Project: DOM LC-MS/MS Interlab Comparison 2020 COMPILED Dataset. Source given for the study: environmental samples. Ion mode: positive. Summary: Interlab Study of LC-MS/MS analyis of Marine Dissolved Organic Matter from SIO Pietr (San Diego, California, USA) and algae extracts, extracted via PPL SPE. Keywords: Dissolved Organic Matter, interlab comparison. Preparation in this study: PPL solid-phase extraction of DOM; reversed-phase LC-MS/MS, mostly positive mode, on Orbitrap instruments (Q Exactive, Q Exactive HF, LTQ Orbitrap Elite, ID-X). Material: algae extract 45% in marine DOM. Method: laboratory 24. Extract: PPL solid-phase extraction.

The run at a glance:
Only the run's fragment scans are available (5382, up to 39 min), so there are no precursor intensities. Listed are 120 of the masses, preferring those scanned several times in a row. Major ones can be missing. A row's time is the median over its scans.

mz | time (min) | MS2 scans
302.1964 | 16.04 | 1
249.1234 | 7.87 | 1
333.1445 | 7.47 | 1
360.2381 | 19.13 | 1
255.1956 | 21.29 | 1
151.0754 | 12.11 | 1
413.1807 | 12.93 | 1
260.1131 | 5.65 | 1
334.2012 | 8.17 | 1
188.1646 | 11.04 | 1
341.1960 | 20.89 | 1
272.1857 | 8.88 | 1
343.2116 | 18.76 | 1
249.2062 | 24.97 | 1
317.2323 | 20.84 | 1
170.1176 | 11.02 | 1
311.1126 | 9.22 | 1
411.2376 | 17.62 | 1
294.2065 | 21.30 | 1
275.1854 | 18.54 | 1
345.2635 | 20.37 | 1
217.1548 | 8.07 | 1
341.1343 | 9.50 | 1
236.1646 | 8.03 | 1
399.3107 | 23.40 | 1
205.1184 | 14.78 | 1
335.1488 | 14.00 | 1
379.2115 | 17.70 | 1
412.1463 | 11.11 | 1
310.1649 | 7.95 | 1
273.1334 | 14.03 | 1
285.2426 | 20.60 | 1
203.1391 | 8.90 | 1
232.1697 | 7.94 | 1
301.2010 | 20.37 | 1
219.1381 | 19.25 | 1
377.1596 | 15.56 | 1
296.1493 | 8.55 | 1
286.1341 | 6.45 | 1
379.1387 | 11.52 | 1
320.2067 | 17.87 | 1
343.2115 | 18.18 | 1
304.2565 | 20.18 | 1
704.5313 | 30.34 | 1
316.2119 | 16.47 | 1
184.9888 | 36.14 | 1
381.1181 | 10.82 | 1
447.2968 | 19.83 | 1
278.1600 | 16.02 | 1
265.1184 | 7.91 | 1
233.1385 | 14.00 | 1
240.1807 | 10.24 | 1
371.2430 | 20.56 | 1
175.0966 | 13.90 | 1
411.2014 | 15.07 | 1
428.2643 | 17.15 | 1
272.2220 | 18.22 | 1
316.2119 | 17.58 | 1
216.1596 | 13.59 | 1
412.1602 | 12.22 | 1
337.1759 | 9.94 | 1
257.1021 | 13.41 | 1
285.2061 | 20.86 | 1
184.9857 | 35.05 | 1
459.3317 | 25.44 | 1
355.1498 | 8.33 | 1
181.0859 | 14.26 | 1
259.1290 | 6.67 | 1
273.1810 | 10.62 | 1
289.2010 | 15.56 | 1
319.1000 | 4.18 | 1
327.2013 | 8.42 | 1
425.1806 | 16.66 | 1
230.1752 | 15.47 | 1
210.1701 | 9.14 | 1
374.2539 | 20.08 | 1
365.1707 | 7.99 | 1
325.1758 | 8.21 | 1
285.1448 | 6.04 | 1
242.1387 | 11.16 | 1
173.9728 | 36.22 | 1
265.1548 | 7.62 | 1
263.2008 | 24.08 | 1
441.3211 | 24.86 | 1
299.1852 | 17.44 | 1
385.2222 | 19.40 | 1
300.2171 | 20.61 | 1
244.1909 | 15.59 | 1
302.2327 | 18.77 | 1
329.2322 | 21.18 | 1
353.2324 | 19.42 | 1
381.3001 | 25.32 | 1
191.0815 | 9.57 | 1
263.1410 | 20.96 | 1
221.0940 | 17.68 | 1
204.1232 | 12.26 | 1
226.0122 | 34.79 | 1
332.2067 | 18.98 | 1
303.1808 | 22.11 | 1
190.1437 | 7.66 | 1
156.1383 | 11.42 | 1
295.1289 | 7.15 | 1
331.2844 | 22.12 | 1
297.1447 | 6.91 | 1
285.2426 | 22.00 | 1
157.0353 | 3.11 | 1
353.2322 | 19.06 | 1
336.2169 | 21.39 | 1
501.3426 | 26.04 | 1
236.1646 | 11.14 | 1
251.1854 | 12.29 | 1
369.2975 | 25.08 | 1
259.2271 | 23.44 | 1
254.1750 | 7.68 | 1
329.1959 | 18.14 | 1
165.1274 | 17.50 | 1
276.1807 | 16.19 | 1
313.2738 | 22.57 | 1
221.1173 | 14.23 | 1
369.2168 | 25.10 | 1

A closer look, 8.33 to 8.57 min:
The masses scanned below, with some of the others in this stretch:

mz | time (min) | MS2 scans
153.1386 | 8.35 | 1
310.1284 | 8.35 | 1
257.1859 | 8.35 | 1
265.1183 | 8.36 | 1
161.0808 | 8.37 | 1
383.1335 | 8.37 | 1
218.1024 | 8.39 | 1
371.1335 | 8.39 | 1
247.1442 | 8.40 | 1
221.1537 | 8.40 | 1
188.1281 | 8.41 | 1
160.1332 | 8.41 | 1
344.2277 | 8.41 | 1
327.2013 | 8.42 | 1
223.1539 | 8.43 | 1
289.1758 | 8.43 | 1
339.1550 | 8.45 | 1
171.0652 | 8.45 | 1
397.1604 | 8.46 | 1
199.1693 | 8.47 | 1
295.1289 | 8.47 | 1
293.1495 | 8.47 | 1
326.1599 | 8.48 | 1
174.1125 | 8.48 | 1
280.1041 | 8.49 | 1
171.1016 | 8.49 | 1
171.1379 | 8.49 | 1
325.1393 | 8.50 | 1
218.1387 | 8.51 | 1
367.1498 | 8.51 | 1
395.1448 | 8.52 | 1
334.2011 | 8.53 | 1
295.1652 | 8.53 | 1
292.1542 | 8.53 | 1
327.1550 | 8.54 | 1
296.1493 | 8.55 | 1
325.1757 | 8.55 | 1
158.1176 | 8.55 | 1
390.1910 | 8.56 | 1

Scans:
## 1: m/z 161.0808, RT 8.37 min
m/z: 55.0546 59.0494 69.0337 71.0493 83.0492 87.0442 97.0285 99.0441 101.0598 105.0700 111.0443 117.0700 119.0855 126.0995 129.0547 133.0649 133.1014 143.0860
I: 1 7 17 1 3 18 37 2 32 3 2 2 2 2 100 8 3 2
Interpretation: C7H13O4+; most likely C7H12O4 as [M+H]+. No structure assigned. Confidence 0.91.
Peak assignments: 129.0547: C6H9O3+ | 101.0598: C5H9O2+ | 97.0285: C5H5O2+ | 87.0442: C4H7O2+ | 69.0337: C4H5O+ | 59.0494: C3H7O+

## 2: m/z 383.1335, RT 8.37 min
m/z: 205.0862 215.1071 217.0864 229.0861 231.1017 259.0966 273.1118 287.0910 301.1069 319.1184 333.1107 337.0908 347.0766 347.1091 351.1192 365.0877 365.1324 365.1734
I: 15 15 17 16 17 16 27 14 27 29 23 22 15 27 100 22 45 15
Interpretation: C18H23O9+; most likely C18H22O9 as [M+H]+. No structure assigned. A better scan would help confirm this. Confidence 0.83.
Peak assignments: 319.1184: C17H19O6+ | 301.1069: C17H17O5+ | 287.0910: C16H15O5+ | 273.1118: C16H17O4+ | 259.0966: C15H15O4+ | 231.1017: C14H15O3+ | 229.0861: C14H13O3+ | 217.0864: C13H13O3+ | 215.1071: C14H15O2+ | 205.0862: C12H13O3+

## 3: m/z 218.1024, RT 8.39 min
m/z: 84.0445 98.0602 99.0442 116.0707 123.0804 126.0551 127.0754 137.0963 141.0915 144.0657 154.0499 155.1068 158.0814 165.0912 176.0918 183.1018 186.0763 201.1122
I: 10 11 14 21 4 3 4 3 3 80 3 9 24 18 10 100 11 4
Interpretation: C9H16NO5+; most likely C9H15NO5 as [M+H]+. No structure assigned. Confidence 0.98.
Possible structures for C9H15NO5 [M+H]+ (probability): dimethyl (2S)-2-acetamidopentanedioate, COC(=O)CCC(NC(C)=O)C(=O)OC 45% | 2-(butanoylamino)pentanedioic acid, CCCC(=O)NC(CCC(=O)O)C(=O)O 16% | not listed 39%
Peak assignments: 186.0763: C8H12NO4+ | 176.0918: C7H14NO4+ | 158.0814: C7H12NO3+ | 144.0657: C6H10NO3+ | 127.0754: C7H11O2+ | 116.0707: C5H10NO2+ | 99.0442: C5H7O2+ | 98.0602: C5H8NO+ | 84.0445: C4H6NO+

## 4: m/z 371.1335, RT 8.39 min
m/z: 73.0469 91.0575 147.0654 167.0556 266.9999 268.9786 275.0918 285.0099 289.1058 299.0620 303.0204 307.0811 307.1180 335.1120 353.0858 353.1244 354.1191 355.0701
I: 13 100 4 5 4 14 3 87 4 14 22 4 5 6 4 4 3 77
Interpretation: Reads as siloxane background ion. Confidence 0.95.

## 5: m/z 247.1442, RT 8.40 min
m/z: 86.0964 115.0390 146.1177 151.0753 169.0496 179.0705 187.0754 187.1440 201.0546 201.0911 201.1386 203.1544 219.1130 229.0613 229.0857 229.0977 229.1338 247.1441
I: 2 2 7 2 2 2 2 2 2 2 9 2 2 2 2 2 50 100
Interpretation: Composition C14H19N2O2+; not identified further. Confidence 0.99.
Peak assignments: 247.1441: C14H19N2O2+ precursor | 229.1338: C14H17N2O+ | 201.1386: C13H17N2+ | 201.0911: C13H13O2+ | 151.0753: C9H11O2+ | 86.0964: C5H12N+

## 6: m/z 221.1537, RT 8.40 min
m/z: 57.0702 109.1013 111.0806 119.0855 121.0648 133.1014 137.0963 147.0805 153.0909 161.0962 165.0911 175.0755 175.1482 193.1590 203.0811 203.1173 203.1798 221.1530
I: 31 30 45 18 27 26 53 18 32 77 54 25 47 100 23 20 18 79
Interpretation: Formula only (level 4): ion C14H21O2+; adduct uncertain.
Peak assignments: 221.1530: C14H21O2+ precursor | 193.1590: C13H21O+ | 175.1482: C13H19+ | 165.0911: C10H13O2+ | 161.0962: C11H13O+ | 153.0909: C9H13O2+ | 147.0805: C10H11O+ | 137.0963: C9H13O+ | 133.1014: C10H13+ | 121.0648: C8H9O+ | 119.0855: C9H11+ | 111.0806: C7H11O+ | 109.1013: C8H13+ | 57.0702: C4H9+

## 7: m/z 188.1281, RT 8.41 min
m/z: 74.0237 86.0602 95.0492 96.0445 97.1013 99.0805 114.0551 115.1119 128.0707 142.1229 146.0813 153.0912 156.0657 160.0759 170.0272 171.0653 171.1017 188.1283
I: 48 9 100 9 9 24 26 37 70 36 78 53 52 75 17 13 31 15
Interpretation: Tentatively 2-amino-4-oxononanoic acid, CCCCCC(=O)CC(N)C(=O)O or a related isomer (C9H17NO3, [M+H]+). Confidence 0.50.
Possible structures for C9H17NO3 [M+H]+ (probability): 2-amino-4-oxononanoic acid, CCCCCC(=O)CC(N)C(=O)O 23% | not listed 77%
Peak assignments: 188.1283: C9H18NO3+ precursor | 171.1017: C9H15O3+ | 153.0912: C9H13O2+ | 146.0813: C6H12NO3+ | 142.1229: C8H16NO+ | 128.0707: C6H10NO2+ | 115.1119: C7H15O+ | 114.0551: C5H8NO2+ | 99.0805: C6H11O+ | 97.1013: C7H13+ | 96.0445: C5H6NO+ | 95.0492: C6H7O+ | 86.0602: C4H8NO+ | 74.0237: C2H4NO2+

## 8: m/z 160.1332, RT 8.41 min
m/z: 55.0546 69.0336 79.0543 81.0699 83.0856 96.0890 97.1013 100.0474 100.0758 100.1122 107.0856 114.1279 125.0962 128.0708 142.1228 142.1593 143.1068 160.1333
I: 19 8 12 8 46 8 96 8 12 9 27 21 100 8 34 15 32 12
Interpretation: Composition C8H18NO2+; not identified further. Confidence 1.00.
Peak assignments: 160.1333: C8H18NO2+ precursor | 143.1068: C8H15O2+ | 142.1228: C8H16NO+ | 125.0962: C8H13O+ | 114.1279: C7H16N+ | 107.0856: C8H11+ | 100.1122: C6H14N+ | 100.0758: C5H10NO+ | 97.1013: C7H13+ | 83.0856: C6H11+ | 81.0699: C6H9+ | 79.0543: C6H7+ | 69.0336: C4H5O+ | 55.0546: C4H7+

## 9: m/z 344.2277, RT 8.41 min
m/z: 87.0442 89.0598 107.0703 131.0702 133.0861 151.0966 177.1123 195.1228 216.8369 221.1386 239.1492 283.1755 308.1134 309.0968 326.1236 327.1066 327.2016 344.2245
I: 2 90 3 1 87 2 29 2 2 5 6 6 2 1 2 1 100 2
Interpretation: heptaethylene glycol, OCCOCCOCCOCCOCCOCCOCCO; C14H30O8, [M+NH4]+. No standard was run. Confidence 0.95.
Possible structures for C14H30O8 [M+NH4]+ (probability): heptaethylene glycol, OCCOCCOCCOCCOCCOCCOCCO 95% | not listed 5%
Peak assignments: 344.2245: C14H34NO8+ precursor | 327.2016: C14H31O8+ | 283.1755: C12H27O7+ (*OCCOCCOCCOCCOCCOCCO) | 239.1492: C10H23O6+ (*OCCOCCOCCOCCOCCO) | 177.1123: C8H17O4+ (*CCOCCOCCOCCO) | 133.0861: C6H13O3+ (*CCOCCOCCO) | 89.0598: C4H9O2+ (*CCOCCO)

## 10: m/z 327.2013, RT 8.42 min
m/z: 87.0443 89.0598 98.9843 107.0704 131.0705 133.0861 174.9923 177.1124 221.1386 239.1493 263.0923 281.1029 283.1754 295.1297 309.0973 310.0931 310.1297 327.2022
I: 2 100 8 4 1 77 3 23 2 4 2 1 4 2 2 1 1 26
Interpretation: Appears at about the same time as scan 9, and the two masses fit one molecule, C14H30O8, as [M+NH4]+ there and [M+H]+ here. That would make the ion C14H31O8+.
Peak assignments: 327.2022: C14H31O8+ precursor | 177.1124: C8H17O4+ | 133.0861: C6H13O3+ | 107.0704: C4H11O3+ | 89.0598: C4H9O2+

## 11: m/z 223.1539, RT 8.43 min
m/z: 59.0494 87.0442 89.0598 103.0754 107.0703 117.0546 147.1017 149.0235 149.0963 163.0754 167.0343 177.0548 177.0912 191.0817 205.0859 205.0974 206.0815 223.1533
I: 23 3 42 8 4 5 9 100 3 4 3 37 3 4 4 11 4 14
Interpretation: Composition C10H23O5+; not identified further.

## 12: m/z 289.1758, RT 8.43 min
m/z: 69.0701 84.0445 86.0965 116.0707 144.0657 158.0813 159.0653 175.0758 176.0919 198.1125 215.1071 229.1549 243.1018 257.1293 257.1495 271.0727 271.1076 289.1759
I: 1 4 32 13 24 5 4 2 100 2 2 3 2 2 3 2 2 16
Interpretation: C13H25N2O5+; most likely C13H24N2O5 as [M+H]+. No structure assigned. Confidence 0.99.
Peak assignments: 289.1759: C13H25N2O5+ precursor | 176.0919: C7H14NO4+ | 159.0653: C7H11O4+ | 158.0813: C7H12NO3+ | 144.0657: C6H10NO3+ | 116.0707: C5H10NO2+ | 86.0965: C5H12N+ | 84.0445: C4H6NO+

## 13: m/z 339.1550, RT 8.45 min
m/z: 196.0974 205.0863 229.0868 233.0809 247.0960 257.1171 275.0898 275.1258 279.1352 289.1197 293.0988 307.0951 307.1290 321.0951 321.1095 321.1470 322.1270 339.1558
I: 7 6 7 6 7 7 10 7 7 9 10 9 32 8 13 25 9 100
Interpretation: Tentative composition C16H23N2O6+. Confidence 0.57.
Peak assignments: 339.1558: C16H23N2O6+ precursor | 307.1290: C15H19N2O5+ | 279.1352: C14H19N2O4+ | 247.0960: C14H15O4+ | 233.0809: C13H13O4+ | 229.0868: C14H13O3+ | 205.0863: C12H13O3+ | 196.0974: C10H14NO3+

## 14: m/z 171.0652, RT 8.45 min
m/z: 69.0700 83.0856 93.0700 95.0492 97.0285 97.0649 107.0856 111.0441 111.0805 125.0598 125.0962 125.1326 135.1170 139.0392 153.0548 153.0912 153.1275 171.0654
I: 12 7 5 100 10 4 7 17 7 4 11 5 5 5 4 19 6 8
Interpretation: C8H11O4+; most likely C8H10O4 as [M+H]+. No structure assigned. Confidence 0.85.
Peak assignments: 171.0654: C8H11O4+ precursor | 153.0548: C8H9O3+ | 139.0392: C7H7O3+ | 125.0598: C7H9O2+ | 111.0441: C6H7O2+ | 97.0649: C6H9O+ | 97.0285: C5H5O2+ | 95.0492: C6H7O+ | 93.0700: C7H9+ | 83.0856: C6H11+ | 69.0700: C5H9+

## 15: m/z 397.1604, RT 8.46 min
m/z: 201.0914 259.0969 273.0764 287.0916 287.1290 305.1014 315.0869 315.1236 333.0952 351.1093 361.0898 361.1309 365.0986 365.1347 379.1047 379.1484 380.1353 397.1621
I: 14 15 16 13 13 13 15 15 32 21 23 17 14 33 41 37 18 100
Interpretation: Reads as calcium adduct ion (CaC12H32NO9Na+). Confidence 0.69.

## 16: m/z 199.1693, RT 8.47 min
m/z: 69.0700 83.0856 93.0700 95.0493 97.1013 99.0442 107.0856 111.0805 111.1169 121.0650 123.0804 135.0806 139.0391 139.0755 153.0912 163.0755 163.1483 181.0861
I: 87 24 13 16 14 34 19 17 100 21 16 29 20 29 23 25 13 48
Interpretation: C12H23O2+; most likely C12H22O2 as [M+H]+. No structure assigned. Confidence 0.78.
Peak assignments: 163.1483: C12H19+ | 111.1169: C8H15+ | 111.0805: C7H11O+ | 107.0856: C8H11+ | 99.0442: C5H7O2+ | 97.1013: C7H13+ | 95.0493: C6H7O+ | 93.0700: C7H9+ | 83.0856: C6H11+ | 69.0700: C5H9+

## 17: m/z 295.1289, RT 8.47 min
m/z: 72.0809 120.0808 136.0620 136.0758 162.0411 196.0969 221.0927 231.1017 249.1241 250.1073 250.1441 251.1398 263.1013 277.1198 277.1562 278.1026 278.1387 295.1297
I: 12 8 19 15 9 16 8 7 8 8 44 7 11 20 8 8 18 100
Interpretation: Composition C14H19N2O5+; not identified further.

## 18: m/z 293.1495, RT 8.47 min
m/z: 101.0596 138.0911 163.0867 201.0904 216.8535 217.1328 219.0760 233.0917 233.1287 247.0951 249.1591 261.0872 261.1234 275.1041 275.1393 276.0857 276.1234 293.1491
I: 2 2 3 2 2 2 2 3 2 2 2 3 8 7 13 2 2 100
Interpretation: C15H21N2O4+; most likely C15H20N2O4 as [M+H]+. No structure assigned. Confidence 0.81.
Peak assignments: 293.1491: C15H21N2O4+ precursor | 276.1234: C15H18NO4+ | 275.1393: C15H19N2O3+ | 261.1234: C14H17N2O3+ | 249.1591: C14H21N2O2+ | 233.1287: C13H17N2O2+ | 233.0917: C12H13N2O3+ | 219.0760: C11H11N2O3+ | 201.0904: C13H13O2+ | 163.0867: C9H11N2O+ | 138.0911: C8H12NO+ | 101.0596: C5H9O2+

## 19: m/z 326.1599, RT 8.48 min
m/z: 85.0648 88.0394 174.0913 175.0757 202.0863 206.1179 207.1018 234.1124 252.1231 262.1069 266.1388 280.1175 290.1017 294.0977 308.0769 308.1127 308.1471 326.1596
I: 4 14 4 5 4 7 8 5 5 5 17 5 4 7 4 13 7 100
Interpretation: Composition C16H24NO6+; not identified further. Confidence 0.99.
Peak assignments: 326.1596: C16H24NO6+ precursor | 280.1175: C14H18NO5+ | 266.1388: C14H20NO4+ | 262.1069: C14H16NO4+ | 252.1231: C13H18NO4+ | 234.1124: C13H16NO3+ | 207.1018: C12H15O3+ | 206.1179: C12H16NO2+ | 175.0757: C11H11O2+ | 174.0913: C11H12NO+ | 88.0394: C3H6NO2+ | 85.0648: C5H9O+

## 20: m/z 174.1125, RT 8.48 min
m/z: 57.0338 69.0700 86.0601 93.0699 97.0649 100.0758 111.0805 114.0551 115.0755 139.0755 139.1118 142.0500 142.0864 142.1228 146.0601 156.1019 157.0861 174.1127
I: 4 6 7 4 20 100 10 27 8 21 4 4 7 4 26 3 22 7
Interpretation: C8H16NO3+; most likely C8H15NO3 as [M+H]+. No structure assigned. Confidence 0.83.
Peak assignments: 174.1127: C8H16NO3+ precursor | 157.0861: C8H13O3+ | 142.0864: C7H12NO2+ | 139.0755: C8H11O2+ | 115.0755: C6H11O2+ | 114.0551: C5H8NO2+ | 111.0805: C7H11O+ | 100.0758: C5H10NO+ | 97.0649: C6H9O+ | 93.0699: C7H9+ | 86.0601: C4H8NO+ | 69.0700: C5H9+

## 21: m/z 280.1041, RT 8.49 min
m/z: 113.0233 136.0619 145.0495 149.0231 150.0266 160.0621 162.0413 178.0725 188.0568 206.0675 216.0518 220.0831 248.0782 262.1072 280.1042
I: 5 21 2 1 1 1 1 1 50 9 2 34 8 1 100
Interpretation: C11H14N5O4+; most likely C11H13N5O4 as [M+H]+. No structure assigned. Confidence 0.97. Class: Carboxylic acids and derivatives.
Possible structures for C11H13N5O4 [M+H]+ (probability): COC(=O)CC(Nc1ncnc2nc[nH]c12)C(=O)OC (in silico) 17% | not listed 83%
Peak assignments: 280.1042: C11H14N5O4+ precursor | 248.0782: C10H10N5O3+ | 220.0831: C9H10N5O2+ | 206.0675: C8H8N5O2+ | 188.0568: C8H6N5O+ | 136.0619: C5H6N5+ | 113.0233: C5H5O3+

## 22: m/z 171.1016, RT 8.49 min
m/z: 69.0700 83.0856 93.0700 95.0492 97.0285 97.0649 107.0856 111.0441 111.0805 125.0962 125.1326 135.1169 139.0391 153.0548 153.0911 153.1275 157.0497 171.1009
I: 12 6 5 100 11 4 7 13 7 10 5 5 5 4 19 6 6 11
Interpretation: Composition C9H15O3+; not identified further. Confidence 1.00.
Peak assignments: 171.1009: C9H15O3+ precursor | 153.0911: C9H13O2+ | 125.0962: C8H13O+ | 111.0805: C7H11O+ | 111.0441: C6H7O2+ | 107.0856: C8H11+ | 97.0285: C5H5O2+ | 95.0492: C6H7O+ | 93.0700: C7H9+ | 83.0856: C6H11+ | 69.0700: C5H9+

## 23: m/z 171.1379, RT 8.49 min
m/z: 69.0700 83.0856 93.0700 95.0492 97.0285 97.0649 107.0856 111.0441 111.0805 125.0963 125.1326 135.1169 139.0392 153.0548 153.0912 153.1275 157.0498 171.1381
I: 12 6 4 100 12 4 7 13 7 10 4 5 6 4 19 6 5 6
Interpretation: C10H19O2+; most likely C10H18O2 as [M+H]+. No structure assigned. Some main peaks are unassigned, so the spectrum may be mixed.

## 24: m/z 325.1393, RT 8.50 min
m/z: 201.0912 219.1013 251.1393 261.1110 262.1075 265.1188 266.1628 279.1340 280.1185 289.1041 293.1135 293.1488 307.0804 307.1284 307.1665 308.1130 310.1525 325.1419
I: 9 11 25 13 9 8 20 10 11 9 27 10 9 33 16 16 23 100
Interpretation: Composition C15H21N2O6+; not identified further. Confidence 0.94.
Peak assignments: 325.1419: C15H21N2O6+ precursor | 308.1130: C15H18NO6+ | 307.1284: C15H19N2O5+ | 293.1135: C14H17N2O5+ | 280.1185: C14H18NO5+ | 279.1340: C14H19N2O4+ | 265.1188: C13H17N2O4+ | 262.1075: C14H16NO4+ | 251.1393: C13H19N2O3+ | 219.1013: C13H15O3+ | 201.0912: C13H13O2+

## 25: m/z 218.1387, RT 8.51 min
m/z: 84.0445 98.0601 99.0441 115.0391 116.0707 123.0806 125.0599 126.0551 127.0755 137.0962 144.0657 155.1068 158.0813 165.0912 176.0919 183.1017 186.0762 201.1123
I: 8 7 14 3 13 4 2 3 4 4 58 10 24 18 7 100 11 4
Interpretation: Composition C10H20NO4+; not identified further. Confidence 1.00.
Peak assignments: 201.1123: C10H17O4+ | 183.1017: C10H15O3+ | 176.0919: C7H14NO4+ | 165.0912: C10H13O2+ | 158.0813: C7H12NO3+ | 155.1068: C9H15O2+ | 137.0962: C9H13O+ | 127.0755: C7H11O2+ | 123.0806: C8H11O+ | 99.0441: C5H7O2+

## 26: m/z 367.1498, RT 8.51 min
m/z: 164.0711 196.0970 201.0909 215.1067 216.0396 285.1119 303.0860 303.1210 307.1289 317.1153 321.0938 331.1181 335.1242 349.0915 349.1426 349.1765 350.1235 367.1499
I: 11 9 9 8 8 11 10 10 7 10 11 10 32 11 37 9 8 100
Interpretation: Losses from the precursor: NH3 to 350.1235, CH4O to 335.1242, C2H4O2 to 307.1289, C8H13NO5 to 164.0711. No confident formula. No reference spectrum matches.

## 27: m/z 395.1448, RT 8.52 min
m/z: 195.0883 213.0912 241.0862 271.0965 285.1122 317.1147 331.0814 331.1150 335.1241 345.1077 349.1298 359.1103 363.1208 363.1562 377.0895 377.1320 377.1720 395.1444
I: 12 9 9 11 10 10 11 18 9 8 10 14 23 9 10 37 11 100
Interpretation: Reads as calcium adduct ion (CaC12H27N4O8+). Confidence 0.66.

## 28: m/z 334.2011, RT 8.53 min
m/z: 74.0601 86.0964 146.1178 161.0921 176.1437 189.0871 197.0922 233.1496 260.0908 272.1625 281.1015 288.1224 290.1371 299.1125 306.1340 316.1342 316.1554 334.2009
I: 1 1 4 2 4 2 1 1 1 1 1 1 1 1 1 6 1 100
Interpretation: Tentative composition C19H28NO4+. A better scan would help confirm this.

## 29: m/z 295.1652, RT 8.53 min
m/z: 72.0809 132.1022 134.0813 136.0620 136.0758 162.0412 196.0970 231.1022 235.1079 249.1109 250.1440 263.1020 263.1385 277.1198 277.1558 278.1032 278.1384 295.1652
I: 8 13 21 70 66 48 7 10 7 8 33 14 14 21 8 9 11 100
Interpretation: C15H23N2O4+; most likely C15H22N2O4 as [M+H]+. No structure assigned. A better scan would help confirm this. Confidence 0.92.
Peak assignments: 295.1652: C15H23N2O4+ precursor | 278.1384: C15H20NO4+ | 277.1558: C15H21N2O3+ | 263.1385: C14H19N2O3+ | 250.1440: C14H20NO3+ | 235.1079: C12H15N2O3+ | 231.1022: C14H15O3+ | 196.0970: C10H14NO3+ | 136.0758: C8H10NO+ | 134.0813: C5H12NO3+ | 132.1022: C6H14NO2+ | 72.0809: C4H10N+

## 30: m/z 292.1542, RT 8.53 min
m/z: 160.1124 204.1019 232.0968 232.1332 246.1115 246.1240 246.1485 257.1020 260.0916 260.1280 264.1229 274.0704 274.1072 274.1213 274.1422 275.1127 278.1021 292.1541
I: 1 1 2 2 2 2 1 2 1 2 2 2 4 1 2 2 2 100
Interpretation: Tentative composition C16H22NO4+.

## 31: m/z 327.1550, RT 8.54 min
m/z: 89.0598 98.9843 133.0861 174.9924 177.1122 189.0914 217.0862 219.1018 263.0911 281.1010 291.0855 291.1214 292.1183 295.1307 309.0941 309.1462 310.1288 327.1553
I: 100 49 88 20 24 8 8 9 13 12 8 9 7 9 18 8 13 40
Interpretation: Tentative composition C15H23N2O6+. This ion alone may not settle the call. Confidence 0.77.
Peak assignments: 327.1553: C15H23N2O6+ precursor | 310.1288: C15H20NO6+ | 292.1183: C15H18NO5+ | 263.0911: C14H15O5+ | 219.1018: C13H15O3+ | 217.0862: C13H13O3+ | 189.0914: C12H13O2+ | 177.1122: C8H17O4+ | 133.0861: C6H13O3+ | 89.0598: C4H9O2+

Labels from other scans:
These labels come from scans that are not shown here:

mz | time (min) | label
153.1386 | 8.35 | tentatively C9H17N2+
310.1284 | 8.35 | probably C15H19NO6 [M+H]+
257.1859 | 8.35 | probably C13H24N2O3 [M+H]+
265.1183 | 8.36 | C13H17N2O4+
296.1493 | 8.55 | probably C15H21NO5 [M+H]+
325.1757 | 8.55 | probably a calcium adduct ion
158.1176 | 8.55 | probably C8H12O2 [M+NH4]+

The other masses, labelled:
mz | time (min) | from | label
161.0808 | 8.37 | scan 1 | probably C7H12O4 [M+H]+
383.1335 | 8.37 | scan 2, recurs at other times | probably C18H22O9 [M+H]+ (perhaps background, or a peak's tail)
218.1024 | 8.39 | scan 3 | probably C9H15NO5 [M+H]+
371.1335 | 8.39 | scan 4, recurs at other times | probably a siloxane background ion (perhaps background, or a peak's tail)
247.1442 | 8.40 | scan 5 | C14H19N2O2+
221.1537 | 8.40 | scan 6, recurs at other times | C14H21O2+ (perhaps background, or a peak's tail)
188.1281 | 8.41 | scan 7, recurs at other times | tentatively 2-amino-4-oxononanoic acid or an isomer, C9H17NO3 [M+H]+ (perhaps background, or a peak's tail)
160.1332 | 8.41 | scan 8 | C8H18NO2+
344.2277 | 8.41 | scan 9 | heptaethylene glycol, C14H30O8 [M+NH4]+, usually a lab contaminant
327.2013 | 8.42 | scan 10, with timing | probably [M+H]+ of the molecule that gives 344.2277 (heptaethylene glycol), usually a lab contaminant
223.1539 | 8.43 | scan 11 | probably C10H23O5+
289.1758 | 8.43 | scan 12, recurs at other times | probably C13H24N2O5 [M+H]+ (perhaps background, or a peak's tail)
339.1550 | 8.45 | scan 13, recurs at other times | tentatively C16H23N2O6+ (perhaps background, or a peak's tail)
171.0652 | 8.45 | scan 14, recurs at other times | probably C8H10O4 [M+H]+ (perhaps background, or a peak's tail)
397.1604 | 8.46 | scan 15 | probably a calcium adduct ion
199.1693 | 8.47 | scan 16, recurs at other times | probably C12H22O2 [M+H]+ (perhaps background, or a peak's tail)
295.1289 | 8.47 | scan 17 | probably C14H19N2O5+
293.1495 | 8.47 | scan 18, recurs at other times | probably C15H20N2O4 [M+H]+ (perhaps background, or a peak's tail)
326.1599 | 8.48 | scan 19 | C16H24NO6+
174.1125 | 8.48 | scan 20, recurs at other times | probably C8H15NO3 [M+H]+ (perhaps background, or a peak's tail)
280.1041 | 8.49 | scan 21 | probably C11H13N5O4 [M+H]+
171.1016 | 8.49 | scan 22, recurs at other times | C9H15O3+ (perhaps background, or a peak's tail)
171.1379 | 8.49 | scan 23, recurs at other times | probably C10H18O2 [M+H]+ (the spectrum may be mixed) (perhaps background, or a peak's tail)
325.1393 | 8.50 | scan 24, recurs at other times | C15H21N2O6+ (perhaps background, or a peak's tail)
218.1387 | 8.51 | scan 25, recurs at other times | C10H20NO4+ (perhaps background, or a peak's tail)
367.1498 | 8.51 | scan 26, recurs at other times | unassigned (perhaps background, or a peak's tail)
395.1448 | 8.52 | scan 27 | probably a calcium adduct ion
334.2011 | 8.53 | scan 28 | tentatively C19H28NO4+
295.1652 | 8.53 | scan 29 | probably C15H22N2O4 [M+H]+
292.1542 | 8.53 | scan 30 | tentatively C16H22NO4+
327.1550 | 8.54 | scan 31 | tentatively C15H23N2O6+
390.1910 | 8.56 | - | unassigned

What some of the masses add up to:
- At 8.41 min, 2 masses probably come from one molecule, heptaethylene glycol (C14H30O8), usually a lab contaminant: 344.2277 [M+NH4]+ and 327.2013 [M+H]+.